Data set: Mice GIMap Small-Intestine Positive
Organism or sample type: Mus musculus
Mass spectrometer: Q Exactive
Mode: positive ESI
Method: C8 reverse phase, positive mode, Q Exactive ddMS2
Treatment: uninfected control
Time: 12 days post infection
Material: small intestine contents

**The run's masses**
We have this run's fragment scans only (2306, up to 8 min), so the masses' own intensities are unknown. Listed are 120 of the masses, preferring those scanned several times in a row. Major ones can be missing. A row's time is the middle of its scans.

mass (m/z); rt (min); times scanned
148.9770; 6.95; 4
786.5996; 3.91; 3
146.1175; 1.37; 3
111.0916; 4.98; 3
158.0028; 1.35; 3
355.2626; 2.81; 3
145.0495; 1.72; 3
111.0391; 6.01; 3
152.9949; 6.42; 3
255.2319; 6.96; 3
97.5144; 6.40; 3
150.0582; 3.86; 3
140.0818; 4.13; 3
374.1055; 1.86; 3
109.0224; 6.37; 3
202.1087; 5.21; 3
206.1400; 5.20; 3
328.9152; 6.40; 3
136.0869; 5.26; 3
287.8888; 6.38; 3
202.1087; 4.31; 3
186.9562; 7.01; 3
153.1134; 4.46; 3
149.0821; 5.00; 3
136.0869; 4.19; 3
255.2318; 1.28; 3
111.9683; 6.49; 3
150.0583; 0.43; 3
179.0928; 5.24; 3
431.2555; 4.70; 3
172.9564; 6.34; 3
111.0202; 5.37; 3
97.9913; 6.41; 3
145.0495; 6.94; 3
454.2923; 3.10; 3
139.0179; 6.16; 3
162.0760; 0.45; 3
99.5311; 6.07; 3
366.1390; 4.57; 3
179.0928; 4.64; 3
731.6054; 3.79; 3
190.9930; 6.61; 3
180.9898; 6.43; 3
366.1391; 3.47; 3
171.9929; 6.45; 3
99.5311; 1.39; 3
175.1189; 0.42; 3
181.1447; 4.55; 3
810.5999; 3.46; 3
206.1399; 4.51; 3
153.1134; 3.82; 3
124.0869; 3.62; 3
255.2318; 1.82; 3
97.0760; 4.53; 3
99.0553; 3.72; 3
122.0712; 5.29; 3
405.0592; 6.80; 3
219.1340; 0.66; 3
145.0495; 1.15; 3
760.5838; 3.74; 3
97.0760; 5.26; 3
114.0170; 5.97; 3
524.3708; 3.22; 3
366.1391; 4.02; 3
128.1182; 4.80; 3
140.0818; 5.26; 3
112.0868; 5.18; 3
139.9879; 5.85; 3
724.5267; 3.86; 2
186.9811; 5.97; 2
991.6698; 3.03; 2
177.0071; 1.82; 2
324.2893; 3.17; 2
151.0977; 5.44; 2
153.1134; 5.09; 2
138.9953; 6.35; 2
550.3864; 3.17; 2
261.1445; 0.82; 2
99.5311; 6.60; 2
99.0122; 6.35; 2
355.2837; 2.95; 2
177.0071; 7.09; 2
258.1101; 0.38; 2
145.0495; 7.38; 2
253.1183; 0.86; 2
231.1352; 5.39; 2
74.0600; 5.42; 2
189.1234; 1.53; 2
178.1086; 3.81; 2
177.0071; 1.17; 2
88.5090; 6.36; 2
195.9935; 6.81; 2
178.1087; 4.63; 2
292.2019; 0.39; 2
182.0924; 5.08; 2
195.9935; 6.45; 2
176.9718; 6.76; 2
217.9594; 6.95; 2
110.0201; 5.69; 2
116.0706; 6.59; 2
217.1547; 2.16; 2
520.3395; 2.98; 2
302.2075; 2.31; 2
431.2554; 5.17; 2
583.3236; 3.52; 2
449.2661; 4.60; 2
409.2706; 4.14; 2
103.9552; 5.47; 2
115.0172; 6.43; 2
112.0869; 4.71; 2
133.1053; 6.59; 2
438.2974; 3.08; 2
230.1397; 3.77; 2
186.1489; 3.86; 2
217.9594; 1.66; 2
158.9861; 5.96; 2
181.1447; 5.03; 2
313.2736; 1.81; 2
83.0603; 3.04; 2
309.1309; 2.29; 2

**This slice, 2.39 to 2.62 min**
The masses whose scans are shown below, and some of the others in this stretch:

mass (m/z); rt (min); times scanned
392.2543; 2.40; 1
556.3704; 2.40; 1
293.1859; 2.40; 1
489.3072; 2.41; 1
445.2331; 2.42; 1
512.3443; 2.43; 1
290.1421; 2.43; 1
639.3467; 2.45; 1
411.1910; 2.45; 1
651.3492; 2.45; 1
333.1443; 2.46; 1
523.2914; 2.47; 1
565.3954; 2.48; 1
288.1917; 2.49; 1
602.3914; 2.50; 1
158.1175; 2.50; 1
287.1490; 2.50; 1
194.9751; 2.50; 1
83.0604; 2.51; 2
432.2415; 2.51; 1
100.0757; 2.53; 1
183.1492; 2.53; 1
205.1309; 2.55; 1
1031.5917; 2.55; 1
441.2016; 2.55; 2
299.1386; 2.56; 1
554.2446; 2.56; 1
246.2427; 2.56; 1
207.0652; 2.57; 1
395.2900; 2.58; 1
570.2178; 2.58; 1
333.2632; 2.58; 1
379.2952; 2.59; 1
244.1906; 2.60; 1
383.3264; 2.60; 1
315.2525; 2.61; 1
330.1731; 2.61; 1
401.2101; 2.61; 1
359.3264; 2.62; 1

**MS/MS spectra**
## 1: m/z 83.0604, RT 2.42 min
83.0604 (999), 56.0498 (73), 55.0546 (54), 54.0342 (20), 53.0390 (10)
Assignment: C4H7N2+; most likely C4H6N2 as [M+H]+. No structure assigned. Confidence 0.91.
Structure candidates for C4H6N2 [M+H]+, most likely first:
Fomepizole, Cc1cn[nH]c1: 0.30
4-methylimidazole, Cc1cnc[nH]1: 0.05
N-methylpyrazole, Cn1cccn1: 0.04
5-methyl-1H-pyrazole, Cc1ccn[nH]1: 0.03
1-Methylimidazole, Cn1ccnc1: 0.03
none of these: 0.55
Peaks:
83.0604 precursor
56.0498 C3H6N+ (loss of HCN)
54.0342 C3H4N+ (loss of CH3N)

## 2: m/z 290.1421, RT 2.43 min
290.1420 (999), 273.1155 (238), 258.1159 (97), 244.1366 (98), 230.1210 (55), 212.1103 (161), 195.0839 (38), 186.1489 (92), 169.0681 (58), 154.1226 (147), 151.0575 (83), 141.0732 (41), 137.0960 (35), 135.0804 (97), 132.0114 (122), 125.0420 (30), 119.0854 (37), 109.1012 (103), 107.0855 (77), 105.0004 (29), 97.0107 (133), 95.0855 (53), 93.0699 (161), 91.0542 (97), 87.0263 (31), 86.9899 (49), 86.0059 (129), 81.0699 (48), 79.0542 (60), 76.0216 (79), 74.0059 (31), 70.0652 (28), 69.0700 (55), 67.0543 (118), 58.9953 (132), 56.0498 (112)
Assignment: C13H24NO4S+; most likely C13H23NO4S as [M+H]+. No structure assigned. Confidence 0.99. Likely class: Carboxylic acids and derivatives.
Structure candidates for C13H23NO4S [M+H]+, most likely first:
COC(=O)CCCCCCCC1NC(C(=O)O)CS1 (in silico): 0.19
none of these: 0.81
Peaks:
290.1420 precursor
273.1155 C13H21O4S+ (loss of NH3)
258.1159 C12H20NO3S+ (loss of CH4O)
244.1366 C12H22NO2S+ (loss of CH2O2)
230.1210 C11H20NO2S+ (loss of C2H4O2)
212.1103 C11H18NOS+ (loss of C2H6O3)
195.0839 C11H15OS+
186.1489 C10H20NO2+
169.0681 C9H13OS+
154.1226 C9H16NO+
151.0575 C9H11S+
141.0732 C8H13S+
137.0960 C9H13O+
135.0804 C9H11O+
132.0114 C4H6NO2S+
125.0420 C7H9S+
119.0854 C9H11+
109.1012 C8H13+
107.0855 C8H11+
105.0004 C3H5O2S+
97.0107 C5H5S+
95.0855 C7H11+
93.0699 C7H9+
91.0542 C7H7+
87.0263 C4H7S+
86.9899 C3H3OS+
86.0059 C3H4NS+
81.0699 C6H9+
79.0542 C6H7+
76.0216 C2H6NS+
74.0059 C2H4NS+
70.0652 C4H8N+
69.0700 C5H9+
67.0543 C5H7+
58.9953 C2H3S+
56.0498 C3H6N+

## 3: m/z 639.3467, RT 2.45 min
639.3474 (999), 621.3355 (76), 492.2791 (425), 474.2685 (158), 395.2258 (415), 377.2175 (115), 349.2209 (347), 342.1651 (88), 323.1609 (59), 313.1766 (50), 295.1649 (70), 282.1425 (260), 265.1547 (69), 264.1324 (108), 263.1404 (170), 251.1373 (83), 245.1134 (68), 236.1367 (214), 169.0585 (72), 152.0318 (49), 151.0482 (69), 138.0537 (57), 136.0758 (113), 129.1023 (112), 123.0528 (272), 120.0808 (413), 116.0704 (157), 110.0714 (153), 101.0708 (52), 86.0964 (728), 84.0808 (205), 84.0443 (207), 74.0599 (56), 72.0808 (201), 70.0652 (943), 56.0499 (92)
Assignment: C31H48N6NaO7+; most likely C31H48N6O7 as [M+Na]+. No structure assigned. Confidence 0.87. Likely class: Polypeptides. This ion alone may not settle the call.
Peaks:
639.3474 precursor
621.3355 C31H46N6NaO6+ (loss of H2O)
492.2791 C22H39N5NaO6+
474.2685 C22H37N5NaO5+
377.2175 C19H29N4O4+
342.1651 C15H24N3O6+
282.1425 C11H21N3NaO4+
265.1547 C14H21N2O3+
264.1324 C11H19N3NaO3+
263.1404 C17H20NaO+
251.1373 C11H20N2NaO3+
245.1134 C10H17N2O5+
236.1367 C10H19N3NaO2+
169.0585 C5H10N2NaO3+
152.0318 C5H7NNaO3+
151.0482 C5H8N2NaO2+
136.0758 C8H10NO+
129.1023 C6H13N2O+
123.0528 C4H8N2NaO+
120.0808 C8H10N+
116.0704 C5H10NO2+
110.0714 C5H8N3+
101.0708 C4H9N2O+
86.0964 C5H12N+
84.0808 C5H10N+
84.0443 C4H6NO+
74.0599 C3H8NO+
72.0808 C4H10N+
70.0652 C4H8N+
56.0499 C3H6N+

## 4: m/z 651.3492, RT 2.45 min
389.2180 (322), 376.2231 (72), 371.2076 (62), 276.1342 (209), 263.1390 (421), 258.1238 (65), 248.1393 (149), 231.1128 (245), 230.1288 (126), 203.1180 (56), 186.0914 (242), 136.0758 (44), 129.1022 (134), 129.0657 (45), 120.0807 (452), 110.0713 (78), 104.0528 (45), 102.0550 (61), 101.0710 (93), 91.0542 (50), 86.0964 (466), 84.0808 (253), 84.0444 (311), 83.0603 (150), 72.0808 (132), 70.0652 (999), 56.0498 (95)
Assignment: C34H47N6O7+; most likely C34H46N6O7 as [M+H]+. No structure assigned. Confidence 0.79.
Peaks:
389.2180 C20H29N4O4+
376.2231 C20H30N3O4+
276.1342 C14H18N3O3+
263.1390 C14H19N2O3+
258.1238 C14H16N3O2+
248.1393 C13H18N3O2+
231.1128 C13H15N2O2+
230.1288 C13H16N3O+
203.1180 C12H15N2O+
186.0914 C12H12NO+
136.0758 C8H10NO+
129.1022 C6H13N2O+
129.0657 C5H9N2O2+
120.0807 C8H10N+
110.0713 C5H8N3+
102.0550 C4H8NO2+
101.0710 C4H9N2O+
91.0542 C7H7+
86.0964 C5H12N+
84.0808 C5H10N+
84.0444 C4H6NO+
83.0603 C4H7N2+
72.0808 C4H10N+
70.0652 C4H8N+
56.0498 C3H6N+

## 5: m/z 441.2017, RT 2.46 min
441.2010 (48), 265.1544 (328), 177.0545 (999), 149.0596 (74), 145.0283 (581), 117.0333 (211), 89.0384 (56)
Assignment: Level 3: C24H28N2O6 | [M+H]+ | Diferuloyl putrescine or isomer | COc1cc(C=CC(=O)NCCCCNC(=O)C=Cc2ccc(O)c(OC)c2)ccc1O. (Benzenoids > Phenols).
Peaks:
441.2010 precursor
265.1544 C14H21N2O3+
177.0545 C10H9O3+
149.0596 C9H9O2+
145.0283 C9H5O2+
117.0333 C8H5O+

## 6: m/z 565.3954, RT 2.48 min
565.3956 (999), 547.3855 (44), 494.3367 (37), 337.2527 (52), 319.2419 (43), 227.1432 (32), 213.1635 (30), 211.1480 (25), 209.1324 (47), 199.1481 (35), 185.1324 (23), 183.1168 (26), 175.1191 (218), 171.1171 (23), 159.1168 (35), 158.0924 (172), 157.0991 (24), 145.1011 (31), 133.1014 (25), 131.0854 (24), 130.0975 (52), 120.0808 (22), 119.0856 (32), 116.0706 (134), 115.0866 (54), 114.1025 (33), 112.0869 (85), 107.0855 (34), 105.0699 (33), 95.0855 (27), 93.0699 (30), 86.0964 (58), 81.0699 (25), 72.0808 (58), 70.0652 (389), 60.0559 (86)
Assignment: [M+H]+, C30H52N4O6, CC(CCC(=O)NC(CCCN=C(N)N)C(=O)O)C1CCC2C3C(O)CC4CC(O)CCC4(C)C3CC(O)C12C, Arg-CA [level 2].
Peaks:
565.3956 precursor
547.3855 C30H51N4O5+ (loss of H2O)
494.3367 C30H44N3O3+
227.1432 C16H19O+
213.1635 C16H21+
211.1480 C16H19+
209.1324 C16H17+
199.1481 C15H19+
185.1324 C14H17+
183.1168 C14H15+
175.1191 C6H15N4O2+ (*NC(CCCN=C(N)N)C(=O)O)
171.1171 C13H15+
159.1168 C12H15+
158.0924 C6H12N3O2+ (*C(CCCN=C(N)N)C(=O)O)
145.1011 C11H13+
133.1014 C10H13+
131.0854 C10H11+
130.0975 C5H12N3O+
119.0856 C9H11+
116.0706 C5H10NO2+
115.0866 C5H11N2O+
114.1025 C5H12N3+
112.0869 C5H10N3+
107.0855 C8H11+
105.0699 C8H9+
95.0855 C7H11+
93.0699 C7H9+
81.0699 C6H9+
72.0808 C4H10N+
70.0652 C4H8N+

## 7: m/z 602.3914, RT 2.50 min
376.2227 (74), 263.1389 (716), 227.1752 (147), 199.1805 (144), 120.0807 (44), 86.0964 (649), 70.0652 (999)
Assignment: C32H52N5O6+; most likely C32H51N5O6 as [M+H]+. No structure assigned. Confidence 0.99. Likely class: Polypeptides.
Peaks:
376.2227 C20H30N3O4+
263.1389 C14H19N2O3+
227.1752 C12H23N2O2+
199.1805 C11H23N2O+
120.0807 C8H10N+
86.0964 C5H12N+
70.0652 C4H8N+

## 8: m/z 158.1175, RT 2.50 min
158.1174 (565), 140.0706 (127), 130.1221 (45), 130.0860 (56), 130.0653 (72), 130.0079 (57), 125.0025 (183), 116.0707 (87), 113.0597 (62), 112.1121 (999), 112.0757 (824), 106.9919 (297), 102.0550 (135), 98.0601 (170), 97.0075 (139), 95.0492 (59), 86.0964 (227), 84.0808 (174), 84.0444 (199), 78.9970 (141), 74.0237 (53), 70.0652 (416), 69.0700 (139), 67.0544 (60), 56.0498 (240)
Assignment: The ion is C8H16NO2+. Confidence 0.96.
Peaks:
158.1174 precursor
130.1221 C7H16NO+ (loss of CO)
130.0860 C6H12NO2+ (loss of C2H4)
116.0707 C5H10NO2+ (loss of C3H6)
113.0597 C6H9O2+ (loss of C2H7N)
112.1121 C7H14N+ (loss of CH2O2)
112.0757 C6H10NO+ (loss of C2H6O)
102.0550 C4H8NO2+ (loss of C4H8)
98.0601 C5H8NO+ (loss of C3H8O)
95.0492 C6H7O+
86.0964 C5H12N+ (loss of C3H4O2)
84.0808 C5H10N+ (loss of C3H6O2)
84.0444 C4H6NO+ (loss of C4H10O)
74.0237 C2H4NO2+ (loss of C6H12)
70.0652 C4H8N+ (loss of C4H8O2)
69.0700 C5H9+ (loss of C3H7NO2)
67.0544 C5H7+ (loss of C3H9NO2)
56.0498 C3H6N+

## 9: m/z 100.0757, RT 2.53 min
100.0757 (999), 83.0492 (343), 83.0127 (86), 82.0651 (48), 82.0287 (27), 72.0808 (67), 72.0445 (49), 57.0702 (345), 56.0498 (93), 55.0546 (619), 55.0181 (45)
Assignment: The ion is C5H10NO+. Confidence 1.00.
Peaks:
100.0757 precursor
83.0492 C5H7O+ (loss of NH3)
82.0651 C5H8N+ (loss of H2O)
72.0808 C4H10N+ (loss of CO)
72.0445 C3H6NO+ (loss of C2H4)
57.0702 C4H9+ (loss of HNCO)
56.0498 C3H6N+ (loss of C2H4O)
55.0546 C4H7+ (loss of CH3NO)
55.0181 C3H3O+ (loss of C2H7N)

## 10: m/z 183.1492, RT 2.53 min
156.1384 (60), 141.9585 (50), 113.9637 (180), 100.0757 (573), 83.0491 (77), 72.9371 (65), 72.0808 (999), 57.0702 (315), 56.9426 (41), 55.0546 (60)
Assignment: The ion is C10H19N2O+. Confidence 1.00.
Peaks:
156.1384 C9H18NO+ (loss of HCN)
100.0757 C5H10NO+ (loss of C5H9N)
83.0491 C5H7O+
72.0808 C4H10N+
57.0702 C4H9+
55.0546 C4H7+

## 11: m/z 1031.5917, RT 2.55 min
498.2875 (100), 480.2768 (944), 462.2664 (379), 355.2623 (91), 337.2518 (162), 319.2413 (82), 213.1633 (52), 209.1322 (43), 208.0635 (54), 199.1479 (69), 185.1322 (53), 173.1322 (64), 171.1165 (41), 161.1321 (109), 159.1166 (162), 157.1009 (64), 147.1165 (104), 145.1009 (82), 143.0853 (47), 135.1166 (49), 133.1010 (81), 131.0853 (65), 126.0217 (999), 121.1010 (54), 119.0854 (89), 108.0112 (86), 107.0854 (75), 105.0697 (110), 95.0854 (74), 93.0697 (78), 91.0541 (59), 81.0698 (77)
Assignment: The ion is C52H91N2O14S2+. Confidence 1.00. Likely class: Steroids and steroid derivatives.
Peaks:
462.2664 C26H40NO4S+
355.2623 C24H35O2+
213.1633 C16H21+
208.0635 C7H14NO4S+
199.1479 C15H19+
185.1322 C14H17+
173.1322 C13H17+
171.1165 C13H15+
161.1321 C12H17+
159.1166 C12H15+
157.1009 C12H13+
147.1165 C11H15+
145.1009 C11H13+
143.0853 C11H11+
135.1166 C10H15+
133.1010 C10H13+
131.0853 C10H11+
126.0217 C2H8NO3S+
121.1010 C9H13+
119.0854 C9H11+
108.0112 C2H6NO2S+
107.0854 C8H11+
105.0697 C8H9+
95.0854 C7H11+
93.0697 C7H9+
91.0541 C7H7+
81.0698 C6H9+

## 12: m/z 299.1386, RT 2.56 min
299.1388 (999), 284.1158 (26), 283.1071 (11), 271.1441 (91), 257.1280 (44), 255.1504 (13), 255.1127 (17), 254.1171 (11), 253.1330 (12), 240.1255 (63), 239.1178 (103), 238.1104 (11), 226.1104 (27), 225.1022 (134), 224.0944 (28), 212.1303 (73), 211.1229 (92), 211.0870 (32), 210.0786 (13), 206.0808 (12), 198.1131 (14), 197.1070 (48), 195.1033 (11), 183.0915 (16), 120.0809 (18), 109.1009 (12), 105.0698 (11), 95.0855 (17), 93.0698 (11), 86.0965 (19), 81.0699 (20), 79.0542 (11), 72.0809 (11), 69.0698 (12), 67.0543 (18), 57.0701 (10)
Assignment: C17H19N2O3+; most likely C17H18N2O3 as [M+H]+. No structure assigned. Confidence 0.79.
Peaks:
299.1388 precursor
284.1158 C16H16N2O3+•
283.1071 C16H15N2O3+ (loss of CH4)
271.1441 C16H19N2O2+ (loss of CO)
257.1280 C15H17N2O2+ (loss of C2H2O)
255.1127 C15H15N2O2+ (loss of C2H4O)
254.1171 C16H16NO2+ (loss of CH3NO)
253.1330 C16H17N2O+ (loss of CH2O2)
240.1255 C15H16N2O+•
239.1178 C15H15N2O+ (loss of C2H4O2)
226.1104 C14H14N2O+•
225.1022 C14H13N2O+ (loss of C3H6O2)
224.0944 C14H12N2O+•
212.1303 C14H16N2+•
211.1229 C14H15N2+ (loss of C3H4O3)
211.0870 C13H11N2O+ (loss of C4H8O2)
206.0808 C11H12NO3+ (loss of C6H7N)
197.1070 C13H13N2+
183.0915 C12H11N2+
120.0809 C8H10N+
109.1009 C8H13+
105.0698 C8H9+
95.0855 C7H11+
93.0698 C7H9+
86.0965 C5H12N+
81.0699 C6H9+
79.0542 C6H7+
72.0809 C4H10N+
69.0698 C5H9+
67.0543 C5H7+
57.0701 C4H9+

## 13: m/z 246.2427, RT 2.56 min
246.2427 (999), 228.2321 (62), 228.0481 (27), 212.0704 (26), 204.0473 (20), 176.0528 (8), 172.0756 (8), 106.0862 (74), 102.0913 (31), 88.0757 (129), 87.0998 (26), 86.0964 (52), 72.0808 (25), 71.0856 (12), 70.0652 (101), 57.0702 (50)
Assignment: The ion is C14H32NO2+. Confidence 1.00.
Peaks:
246.2427 precursor
228.2321 C14H30NO+ (loss of H2O)
71.0856 C5H11+
57.0702 C4H9+

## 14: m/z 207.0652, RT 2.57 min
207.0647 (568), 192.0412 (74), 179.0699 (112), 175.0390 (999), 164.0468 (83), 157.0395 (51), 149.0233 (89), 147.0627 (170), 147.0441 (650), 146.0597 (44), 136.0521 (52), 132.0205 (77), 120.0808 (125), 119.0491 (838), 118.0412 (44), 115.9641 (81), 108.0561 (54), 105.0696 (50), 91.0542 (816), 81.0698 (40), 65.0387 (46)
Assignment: Neutral formula C11H12O5 ([M+H-H2O]+); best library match Sinapic acid, SMILES COc1cc(C=CC(=O)O)cc(OC)c1O. Class: Phenylpropanoids and polyketides / Cinnamic acids and derivatives.
Peaks:
207.0647 precursor
179.0699 C10H11O3+ (loss of CO)
175.0390 C10H7O3+ (loss of CH4O)
149.0233 C8H5O3+ (loss of C3H6O)
147.0441 C9H7O2+ coumaroyl acylium
119.0491 C8H7O+ (loss of C3H4O3)
91.0542 C7H7+ benzyl/tropylium
65.0387 C5H5+

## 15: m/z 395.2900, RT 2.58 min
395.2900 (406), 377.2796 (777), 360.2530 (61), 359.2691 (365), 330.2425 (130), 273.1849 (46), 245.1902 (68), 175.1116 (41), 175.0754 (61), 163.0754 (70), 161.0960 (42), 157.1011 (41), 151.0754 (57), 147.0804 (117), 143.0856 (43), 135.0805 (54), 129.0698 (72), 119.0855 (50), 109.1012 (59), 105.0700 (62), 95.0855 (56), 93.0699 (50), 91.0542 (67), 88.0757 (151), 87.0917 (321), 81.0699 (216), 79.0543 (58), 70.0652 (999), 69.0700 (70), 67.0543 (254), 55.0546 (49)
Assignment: C22H39N2O4+; most likely C22H38N2O4 as [M+H]+. No structure assigned. Confidence 0.82.
Peaks:
395.2900 precursor
377.2796 C22H37N2O3+ (loss of H2O)
360.2530 C22H34NO3+ (loss of H2O + NH3)
359.2691 C22H35N2O2+ (loss of 2 H2O)
330.2425 C21H32NO2+
245.1902 C17H25O+
175.1116 C12H15O+
175.0754 C11H11O2+
163.0754 C10H11O2+
161.0960 C11H13O+
157.1011 C12H13+
151.0754 C9H11O2+
147.0804 C10H11O+
143.0856 C11H11+
135.0805 C9H11O+
129.0698 C10H9+
119.0855 C9H11+
109.1012 C8H13+
105.0700 C8H9+
95.0855 C7H11+
93.0699 C7H9+
91.0542 C7H7+
88.0757 C4H10NO+
87.0917 C4H11N2+
81.0699 C6H9+
79.0543 C6H7+
70.0652 C4H8N+
69.0700 C5H9+
67.0543 C5H7+
55.0546 C4H7+

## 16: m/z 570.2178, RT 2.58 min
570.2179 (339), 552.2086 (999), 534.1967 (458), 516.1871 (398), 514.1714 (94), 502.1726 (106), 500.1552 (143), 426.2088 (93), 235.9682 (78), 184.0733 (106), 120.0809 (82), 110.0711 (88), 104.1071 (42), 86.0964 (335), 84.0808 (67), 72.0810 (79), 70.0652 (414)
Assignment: The ion is best explained as C26H36NO13+.
Peaks:
570.2179 precursor
552.2086 C26H34NO12+ (loss of H2O)
534.1967 C26H32NO11+ (loss of 2 H2O)
516.1871 C26H30NO10+ (loss of 3 H2O)
502.1726 C25H28NO10+
500.1552 C25H26NO10+
120.0809 C8H10N+
104.1071 C5H14NO+
86.0964 C5H12N+
84.0808 C5H10N+
72.0810 C4H10N+
70.0652 C4H8N+

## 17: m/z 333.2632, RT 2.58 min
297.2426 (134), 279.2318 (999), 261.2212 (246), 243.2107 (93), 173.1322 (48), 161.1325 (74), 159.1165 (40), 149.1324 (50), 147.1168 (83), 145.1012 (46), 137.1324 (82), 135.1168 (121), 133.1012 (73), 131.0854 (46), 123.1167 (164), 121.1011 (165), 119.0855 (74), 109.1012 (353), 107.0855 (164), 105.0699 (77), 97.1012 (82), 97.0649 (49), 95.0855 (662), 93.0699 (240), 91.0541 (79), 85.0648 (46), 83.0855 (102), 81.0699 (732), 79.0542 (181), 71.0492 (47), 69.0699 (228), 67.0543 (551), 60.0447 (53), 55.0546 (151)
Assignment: C18H37O5+; most likely C18H36O5 as [M+H]+. No structure assigned. Confidence 0.98. Likely class: Fatty Acyls.
Structure candidates for C18H36O5 [M+H]+, most likely first:
CCCCCC(O)C(O)CC(O)CCCCCCCCC(=O)O (in silico): 0.05
9,10,13-trihydroxystearic acid, CCCCCC(O)CCC(O)C(O)CCCCCCCC(=O)O: 0.04
9,12,13-trihydroxyoctadecanoic acid, CCCCCC(O)C(O)CCC(O)CCCCCCCC(=O)O (in silico): 0.03
none of these: 0.88
Peaks:
297.2426 C18H33O3+ (loss of 2 H2O)
279.2318 C18H31O2+ (loss of 3 H2O)
261.2212 C18H29O+
243.2107 C18H27+
173.1322 C13H17+
161.1325 C12H17+
159.1165 C12H15+
149.1324 C11H17+
147.1168 C11H15+
145.1012 C11H13+
137.1324 C10H17+
135.1168 C10H15+
133.1012 C10H13+
131.0854 C10H11+
123.1167 C9H15+
121.1011 C9H13+
119.0855 C9H11+
109.1012 C8H13+
107.0855 C8H11+
105.0699 C8H9+
97.1012 C7H13+
97.0649 C6H9O+
95.0855 C7H11+
93.0699 C7H9+
91.0541 C7H7+
85.0648 C5H9O+
83.0855 C6H11+
81.0699 C6H9+
79.0542 C6H7+
71.0492 C4H7O+
69.0699 C5H9+
67.0543 C5H7+
55.0546 C4H7+

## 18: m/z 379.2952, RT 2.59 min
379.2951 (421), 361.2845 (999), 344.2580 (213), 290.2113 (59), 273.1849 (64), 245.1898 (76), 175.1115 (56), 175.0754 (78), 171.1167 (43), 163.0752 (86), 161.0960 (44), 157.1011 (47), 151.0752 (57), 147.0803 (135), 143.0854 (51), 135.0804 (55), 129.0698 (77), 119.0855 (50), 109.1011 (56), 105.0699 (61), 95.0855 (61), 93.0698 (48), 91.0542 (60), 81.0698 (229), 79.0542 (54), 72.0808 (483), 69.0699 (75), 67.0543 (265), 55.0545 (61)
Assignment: C22H39N2O3+; most likely C22H38N2O3 as [M+H]+. No structure assigned. Confidence 0.74.
Peaks:
379.2951 precursor
361.2845 C22H37N2O2+ (loss of H2O)
344.2580 C22H34NO2+ (loss of H2O + NH3)
290.2113 C18H28NO2+ (loss of C4H11NO)
245.1898 C17H25O+
175.1115 C12H15O+
175.0754 C11H11O2+
171.1167 C13H15+
163.0752 C10H11O2+
161.0960 C11H13O+
157.1011 C12H13+
151.0752 C9H11O2+
147.0803 C10H11O+
143.0854 C11H11+
135.0804 C9H11O+
129.0698 C10H9+
119.0855 C9H11+
109.1011 C8H13+
105.0699 C8H9+
95.0855 C7H11+
93.0698 C7H9+
91.0542 C7H7+
81.0698 C6H9+
79.0542 C6H7+
72.0808 C4H10N+
69.0699 C5H9+
67.0543 C5H7+
55.0545 C4H7+

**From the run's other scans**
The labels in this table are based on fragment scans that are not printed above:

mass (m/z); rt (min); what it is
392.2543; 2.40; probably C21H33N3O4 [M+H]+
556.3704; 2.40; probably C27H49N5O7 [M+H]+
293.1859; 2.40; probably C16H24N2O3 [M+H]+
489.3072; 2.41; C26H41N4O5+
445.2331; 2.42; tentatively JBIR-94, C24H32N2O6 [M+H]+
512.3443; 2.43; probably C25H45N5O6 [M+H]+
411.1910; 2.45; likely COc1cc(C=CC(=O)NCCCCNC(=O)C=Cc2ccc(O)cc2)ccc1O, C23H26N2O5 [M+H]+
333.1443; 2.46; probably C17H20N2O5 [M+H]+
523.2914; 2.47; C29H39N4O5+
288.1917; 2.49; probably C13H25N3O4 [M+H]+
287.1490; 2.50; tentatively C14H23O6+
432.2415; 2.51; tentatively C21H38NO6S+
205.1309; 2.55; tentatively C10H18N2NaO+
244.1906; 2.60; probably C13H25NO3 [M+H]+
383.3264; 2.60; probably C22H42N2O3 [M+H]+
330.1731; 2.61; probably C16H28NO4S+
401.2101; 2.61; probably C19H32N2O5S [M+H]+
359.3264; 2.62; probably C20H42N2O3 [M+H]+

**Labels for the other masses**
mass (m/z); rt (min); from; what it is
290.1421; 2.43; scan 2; probably C13H23NO4S [M+H]+
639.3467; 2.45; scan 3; probably C31H48N6O7 [M+Na]+
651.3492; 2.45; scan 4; probably C34H46N6O7 [M+H]+
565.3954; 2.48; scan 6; putatively Arg-CA, C30H52N4O6 [M+H]+
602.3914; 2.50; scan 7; probably C32H51N5O6 [M+H]+
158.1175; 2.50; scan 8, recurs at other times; C8H16NO2+ (perhaps background, or a peak's tail)
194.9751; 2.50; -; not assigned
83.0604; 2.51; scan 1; probably C4H6N2 [M+H]+
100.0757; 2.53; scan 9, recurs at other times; C5H10NO+ (perhaps background, or a peak's tail)
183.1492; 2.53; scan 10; C10H19N2O+
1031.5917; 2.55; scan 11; C52H91N2O14S2+
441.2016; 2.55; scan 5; tentatively Diferuloyl putrescine or an isomer, C24H28N2O6 [M+H]+
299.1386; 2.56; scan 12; probably C17H18N2O3 [M+H]+
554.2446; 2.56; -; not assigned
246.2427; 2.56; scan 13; C14H32NO2+
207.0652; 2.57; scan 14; putatively Sinapic acid, C11H12O5 [M+H-H2O]+
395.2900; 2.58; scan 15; probably C22H38N2O4 [M+H]+
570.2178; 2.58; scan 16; C26H36NO13+
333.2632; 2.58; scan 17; probably C18H36O5 [M+H]+
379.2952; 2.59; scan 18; probably C22H38N2O3 [M+H]+
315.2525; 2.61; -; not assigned